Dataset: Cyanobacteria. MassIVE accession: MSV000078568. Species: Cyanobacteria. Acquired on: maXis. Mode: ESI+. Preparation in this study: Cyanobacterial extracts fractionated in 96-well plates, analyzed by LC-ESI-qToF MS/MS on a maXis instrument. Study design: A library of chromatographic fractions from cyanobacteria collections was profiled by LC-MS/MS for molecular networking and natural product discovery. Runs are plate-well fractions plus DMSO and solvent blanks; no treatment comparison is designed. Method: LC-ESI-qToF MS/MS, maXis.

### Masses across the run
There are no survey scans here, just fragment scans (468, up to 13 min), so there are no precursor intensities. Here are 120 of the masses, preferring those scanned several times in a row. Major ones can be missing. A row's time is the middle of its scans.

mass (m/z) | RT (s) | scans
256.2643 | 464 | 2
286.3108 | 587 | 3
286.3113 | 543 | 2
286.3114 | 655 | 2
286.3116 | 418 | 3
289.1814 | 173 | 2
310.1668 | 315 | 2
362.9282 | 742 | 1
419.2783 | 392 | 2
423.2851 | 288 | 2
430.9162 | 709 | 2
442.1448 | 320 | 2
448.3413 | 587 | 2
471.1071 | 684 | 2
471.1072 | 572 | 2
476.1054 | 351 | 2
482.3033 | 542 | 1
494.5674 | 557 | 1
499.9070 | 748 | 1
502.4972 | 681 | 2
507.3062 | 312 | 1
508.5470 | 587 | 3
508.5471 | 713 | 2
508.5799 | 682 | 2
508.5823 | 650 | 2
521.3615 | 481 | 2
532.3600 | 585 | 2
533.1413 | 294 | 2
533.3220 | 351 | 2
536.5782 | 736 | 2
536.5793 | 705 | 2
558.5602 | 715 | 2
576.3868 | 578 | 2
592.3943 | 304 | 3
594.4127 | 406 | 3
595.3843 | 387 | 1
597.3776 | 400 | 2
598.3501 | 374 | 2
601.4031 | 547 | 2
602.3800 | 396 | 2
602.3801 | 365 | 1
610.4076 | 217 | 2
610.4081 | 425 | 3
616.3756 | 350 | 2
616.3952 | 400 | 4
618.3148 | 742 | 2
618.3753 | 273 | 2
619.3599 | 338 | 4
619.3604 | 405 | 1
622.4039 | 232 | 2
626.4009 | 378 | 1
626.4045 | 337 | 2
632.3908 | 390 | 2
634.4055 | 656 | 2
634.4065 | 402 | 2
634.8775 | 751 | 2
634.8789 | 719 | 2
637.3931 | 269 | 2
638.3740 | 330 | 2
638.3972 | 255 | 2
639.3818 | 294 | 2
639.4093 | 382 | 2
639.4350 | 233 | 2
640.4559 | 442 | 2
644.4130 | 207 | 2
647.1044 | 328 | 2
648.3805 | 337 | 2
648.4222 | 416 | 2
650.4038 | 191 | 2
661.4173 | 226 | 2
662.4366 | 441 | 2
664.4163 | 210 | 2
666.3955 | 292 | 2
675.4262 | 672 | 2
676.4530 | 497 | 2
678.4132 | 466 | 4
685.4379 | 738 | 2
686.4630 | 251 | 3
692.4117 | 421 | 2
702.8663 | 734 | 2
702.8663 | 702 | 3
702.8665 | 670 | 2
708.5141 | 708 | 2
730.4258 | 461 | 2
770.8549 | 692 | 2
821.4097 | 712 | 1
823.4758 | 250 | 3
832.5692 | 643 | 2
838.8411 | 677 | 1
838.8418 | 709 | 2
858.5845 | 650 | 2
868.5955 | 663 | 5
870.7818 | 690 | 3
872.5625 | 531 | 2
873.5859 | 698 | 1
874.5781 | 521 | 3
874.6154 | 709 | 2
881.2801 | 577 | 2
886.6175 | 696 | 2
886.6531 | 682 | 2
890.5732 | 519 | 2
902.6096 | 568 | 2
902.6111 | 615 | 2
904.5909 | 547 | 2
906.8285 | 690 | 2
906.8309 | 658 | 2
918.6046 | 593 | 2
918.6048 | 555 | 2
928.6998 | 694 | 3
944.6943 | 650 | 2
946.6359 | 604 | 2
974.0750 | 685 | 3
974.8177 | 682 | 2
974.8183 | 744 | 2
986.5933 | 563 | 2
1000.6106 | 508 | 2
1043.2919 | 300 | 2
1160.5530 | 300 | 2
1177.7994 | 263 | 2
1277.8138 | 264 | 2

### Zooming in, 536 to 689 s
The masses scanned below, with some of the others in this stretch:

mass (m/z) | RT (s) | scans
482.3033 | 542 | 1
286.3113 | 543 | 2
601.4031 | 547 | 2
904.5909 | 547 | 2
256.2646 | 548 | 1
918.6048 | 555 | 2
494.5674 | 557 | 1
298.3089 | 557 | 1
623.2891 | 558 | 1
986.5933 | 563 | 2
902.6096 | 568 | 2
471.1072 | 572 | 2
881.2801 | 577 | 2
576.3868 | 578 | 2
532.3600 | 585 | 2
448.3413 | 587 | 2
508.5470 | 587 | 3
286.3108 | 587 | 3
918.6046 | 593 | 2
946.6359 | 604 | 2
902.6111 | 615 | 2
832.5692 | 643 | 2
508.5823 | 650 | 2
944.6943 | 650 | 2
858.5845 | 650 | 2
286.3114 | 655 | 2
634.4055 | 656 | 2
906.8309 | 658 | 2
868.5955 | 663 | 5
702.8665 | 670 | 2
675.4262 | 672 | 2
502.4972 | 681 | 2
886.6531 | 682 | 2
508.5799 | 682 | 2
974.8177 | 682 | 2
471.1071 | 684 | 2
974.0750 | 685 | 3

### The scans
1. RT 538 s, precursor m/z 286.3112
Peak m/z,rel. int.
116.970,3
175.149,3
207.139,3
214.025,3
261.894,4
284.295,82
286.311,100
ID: Ion formula probably C18H40NO+. This scan alone may not settle the call.

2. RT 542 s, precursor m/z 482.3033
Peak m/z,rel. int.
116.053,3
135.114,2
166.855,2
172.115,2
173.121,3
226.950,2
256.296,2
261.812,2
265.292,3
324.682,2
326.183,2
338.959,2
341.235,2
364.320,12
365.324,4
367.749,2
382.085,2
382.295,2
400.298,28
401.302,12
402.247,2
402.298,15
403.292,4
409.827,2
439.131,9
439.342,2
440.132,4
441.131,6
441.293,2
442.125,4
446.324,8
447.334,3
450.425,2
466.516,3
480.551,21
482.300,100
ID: Ion formula probably C25H46ClNNaO4+. This scan alone may not settle the call. Estimated probability 0.73.
Structure candidates for C25H46ClNO4 [M+Na]+, most likely first: CCCCCCCCC(Cl)CCCCC=CCCC(=O)N(C)C(COC)COC(C)=O (in silico): 10%; not listed: 90%
Assigned peaks: 326.183: C16H30ClNNaO2+; 402.298: C23H41NNaO3+; 446.324: C25H45NNaO4+; 482.300: C25H46ClNNaO4+ precursor

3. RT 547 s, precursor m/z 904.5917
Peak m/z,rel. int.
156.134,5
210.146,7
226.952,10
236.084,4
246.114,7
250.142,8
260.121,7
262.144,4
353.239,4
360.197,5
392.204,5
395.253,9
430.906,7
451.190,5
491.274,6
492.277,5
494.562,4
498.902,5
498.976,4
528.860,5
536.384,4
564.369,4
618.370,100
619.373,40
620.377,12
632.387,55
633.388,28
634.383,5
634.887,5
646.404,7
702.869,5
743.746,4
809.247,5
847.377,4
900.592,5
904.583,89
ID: Ion formula probably C47H87NO13P+. Estimated probability 0.57.
Assigned peaks: 246.114: C14H16NO3+; 250.142: C14H20NO3+; 618.370: C31H57NO9P+; 632.387: C32H59NO9P+; 646.404: C33H61NO9P+; 904.583: C47H87NO13P+ precursor

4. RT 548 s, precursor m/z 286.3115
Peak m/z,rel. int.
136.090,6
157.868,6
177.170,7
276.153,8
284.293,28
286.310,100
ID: The ion is C18H40NO+. This scan alone may not settle the call.

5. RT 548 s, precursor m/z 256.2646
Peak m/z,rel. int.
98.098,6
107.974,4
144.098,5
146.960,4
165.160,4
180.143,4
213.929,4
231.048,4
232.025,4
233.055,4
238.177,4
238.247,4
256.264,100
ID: Ion formula probably C16H34NO+. This scan alone may not settle the call.

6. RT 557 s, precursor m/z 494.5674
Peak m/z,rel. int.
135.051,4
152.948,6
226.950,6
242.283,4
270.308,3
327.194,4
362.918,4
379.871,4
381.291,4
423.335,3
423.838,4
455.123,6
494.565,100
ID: Ion formula probably C34H72N+. This scan alone may not settle the call.

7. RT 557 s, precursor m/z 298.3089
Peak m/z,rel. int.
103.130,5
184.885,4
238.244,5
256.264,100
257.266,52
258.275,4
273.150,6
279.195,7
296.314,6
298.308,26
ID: Ion formula probably C19H40NO+. Estimated probability 0.65.
Structure candidates for C19H39NO [M+H]+, most likely first: Palmitoylisopropylamide, CCCCCCCCCCCCCCCC(=O)NC(C)C: 10%; Hexadecanoic acid propylamide, CCCCCCCCCCCCCCCC(=O)NCCC: 7%; not listed: 83%
Assigned peaks: 256.264: C16H34NO+; 298.308: C19H40NO+ precursor

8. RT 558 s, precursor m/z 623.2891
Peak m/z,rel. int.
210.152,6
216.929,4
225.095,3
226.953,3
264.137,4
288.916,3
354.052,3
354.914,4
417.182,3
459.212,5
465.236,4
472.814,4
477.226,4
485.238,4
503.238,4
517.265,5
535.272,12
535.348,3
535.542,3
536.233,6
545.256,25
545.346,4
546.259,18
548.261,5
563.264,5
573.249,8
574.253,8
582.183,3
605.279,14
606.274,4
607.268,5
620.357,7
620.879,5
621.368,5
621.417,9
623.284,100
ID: Likely formula C36H38N4O6 ([M+H]+, ion C36H39N4O6+). This scan alone may not settle the call. Estimated probability 0.87.
Assigned peaks: 535.272: C33H35N4O3+; 545.256: C34H33N4O3+; 563.264: C34H35N4O4+; 573.249: C35H33N4O4+; 605.279: C36H37N4O5+; 623.284: C36H39N4O6+ precursor

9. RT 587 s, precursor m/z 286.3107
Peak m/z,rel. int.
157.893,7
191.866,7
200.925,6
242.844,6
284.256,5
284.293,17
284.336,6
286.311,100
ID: Ion formula probably C18H40NO+. This scan alone may not settle the call.

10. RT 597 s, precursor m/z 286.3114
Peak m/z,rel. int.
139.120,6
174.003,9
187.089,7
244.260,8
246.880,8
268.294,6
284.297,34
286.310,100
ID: The ion is C18H40NO+. This scan alone may not settle the call.

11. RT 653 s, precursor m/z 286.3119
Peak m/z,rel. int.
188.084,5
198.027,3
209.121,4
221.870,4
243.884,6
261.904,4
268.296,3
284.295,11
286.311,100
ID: The ion is C18H40NO+. This scan alone may not settle the call.

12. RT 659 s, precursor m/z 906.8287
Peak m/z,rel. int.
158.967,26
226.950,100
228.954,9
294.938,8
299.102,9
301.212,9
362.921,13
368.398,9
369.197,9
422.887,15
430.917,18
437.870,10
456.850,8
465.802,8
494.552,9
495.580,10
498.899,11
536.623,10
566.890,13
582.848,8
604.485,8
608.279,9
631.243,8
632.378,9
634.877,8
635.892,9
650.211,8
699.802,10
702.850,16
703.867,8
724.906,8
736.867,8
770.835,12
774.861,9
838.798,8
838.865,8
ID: Reads as salt cluster ion. This scan alone may not settle the call. Estimated probability 0.88.

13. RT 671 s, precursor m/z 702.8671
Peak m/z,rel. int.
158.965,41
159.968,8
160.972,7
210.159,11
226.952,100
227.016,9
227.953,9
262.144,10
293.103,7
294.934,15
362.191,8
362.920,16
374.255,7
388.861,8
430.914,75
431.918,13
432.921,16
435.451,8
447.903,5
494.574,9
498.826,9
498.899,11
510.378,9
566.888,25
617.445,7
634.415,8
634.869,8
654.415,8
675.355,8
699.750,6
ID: Reads as salt cluster ion. Estimated probability 0.91.

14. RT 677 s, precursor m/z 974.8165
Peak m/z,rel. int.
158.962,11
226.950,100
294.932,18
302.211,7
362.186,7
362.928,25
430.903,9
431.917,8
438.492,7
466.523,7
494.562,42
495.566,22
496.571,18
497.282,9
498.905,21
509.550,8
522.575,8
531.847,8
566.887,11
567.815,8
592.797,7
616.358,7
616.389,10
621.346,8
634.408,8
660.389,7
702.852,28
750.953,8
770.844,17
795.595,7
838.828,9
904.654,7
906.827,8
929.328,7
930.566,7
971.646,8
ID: Ion formula probably C63H108NO6+. Some main peaks are unassigned, so the spectrum may be mixed.

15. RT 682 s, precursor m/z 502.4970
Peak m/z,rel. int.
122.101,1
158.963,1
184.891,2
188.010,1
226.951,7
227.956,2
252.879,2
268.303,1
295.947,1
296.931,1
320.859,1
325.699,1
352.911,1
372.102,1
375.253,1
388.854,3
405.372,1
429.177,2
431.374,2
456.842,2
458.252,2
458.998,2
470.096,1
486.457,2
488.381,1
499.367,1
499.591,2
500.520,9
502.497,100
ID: Ion formula probably C32H65NNaO+. This ion alone may not settle the call.

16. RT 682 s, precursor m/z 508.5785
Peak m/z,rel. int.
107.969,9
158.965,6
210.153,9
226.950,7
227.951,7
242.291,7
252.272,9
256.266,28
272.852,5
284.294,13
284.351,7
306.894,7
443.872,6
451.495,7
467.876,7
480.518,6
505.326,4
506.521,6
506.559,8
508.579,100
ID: Ion formula probably C35H74N+. This scan alone may not settle the call.

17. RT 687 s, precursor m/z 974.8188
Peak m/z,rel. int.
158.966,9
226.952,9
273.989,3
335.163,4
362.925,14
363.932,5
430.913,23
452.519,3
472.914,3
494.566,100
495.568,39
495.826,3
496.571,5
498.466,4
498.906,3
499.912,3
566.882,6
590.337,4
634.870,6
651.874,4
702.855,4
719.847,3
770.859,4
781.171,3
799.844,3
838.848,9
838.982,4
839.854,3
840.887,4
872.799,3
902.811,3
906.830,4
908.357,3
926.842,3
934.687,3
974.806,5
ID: Ion formula probably C63H108NO6+. Estimated probability 0.78.
Assigned peaks: 494.566: C34H72N+; 498.466: C34H60NO+; 974.806: C63H108NO6+ precursor

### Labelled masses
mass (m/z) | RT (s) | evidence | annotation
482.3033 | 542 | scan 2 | tentatively C25H46ClNNaO4+
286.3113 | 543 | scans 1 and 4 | tentatively C18H40NO+
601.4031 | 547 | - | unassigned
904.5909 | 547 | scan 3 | tentatively C47H87NO13P+
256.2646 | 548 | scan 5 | tentatively C16H34NO+
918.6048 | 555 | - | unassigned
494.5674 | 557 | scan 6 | tentatively C34H72N+
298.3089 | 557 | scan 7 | tentatively C19H40NO+
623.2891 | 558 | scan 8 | probably C36H38N4O6 [M+H]+
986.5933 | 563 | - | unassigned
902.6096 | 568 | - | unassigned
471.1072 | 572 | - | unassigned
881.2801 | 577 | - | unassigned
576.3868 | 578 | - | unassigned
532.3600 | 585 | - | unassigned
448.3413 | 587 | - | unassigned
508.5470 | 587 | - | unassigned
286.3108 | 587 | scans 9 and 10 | tentatively C18H40NO+
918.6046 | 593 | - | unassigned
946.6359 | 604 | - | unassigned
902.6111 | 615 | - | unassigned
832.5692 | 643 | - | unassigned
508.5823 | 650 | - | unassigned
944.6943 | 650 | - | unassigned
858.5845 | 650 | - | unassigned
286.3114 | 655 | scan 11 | probably C18H40NO+
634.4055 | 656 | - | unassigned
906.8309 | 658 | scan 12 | probably a salt cluster ion
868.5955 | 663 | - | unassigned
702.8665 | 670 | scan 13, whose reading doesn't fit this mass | unassigned
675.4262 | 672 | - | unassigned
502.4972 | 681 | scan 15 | tentatively C32H65NNaO+
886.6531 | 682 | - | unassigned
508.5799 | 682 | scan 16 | tentatively C35H74N+
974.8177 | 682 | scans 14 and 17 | tentatively C63H108NO6+ (the spectrum may be mixed)
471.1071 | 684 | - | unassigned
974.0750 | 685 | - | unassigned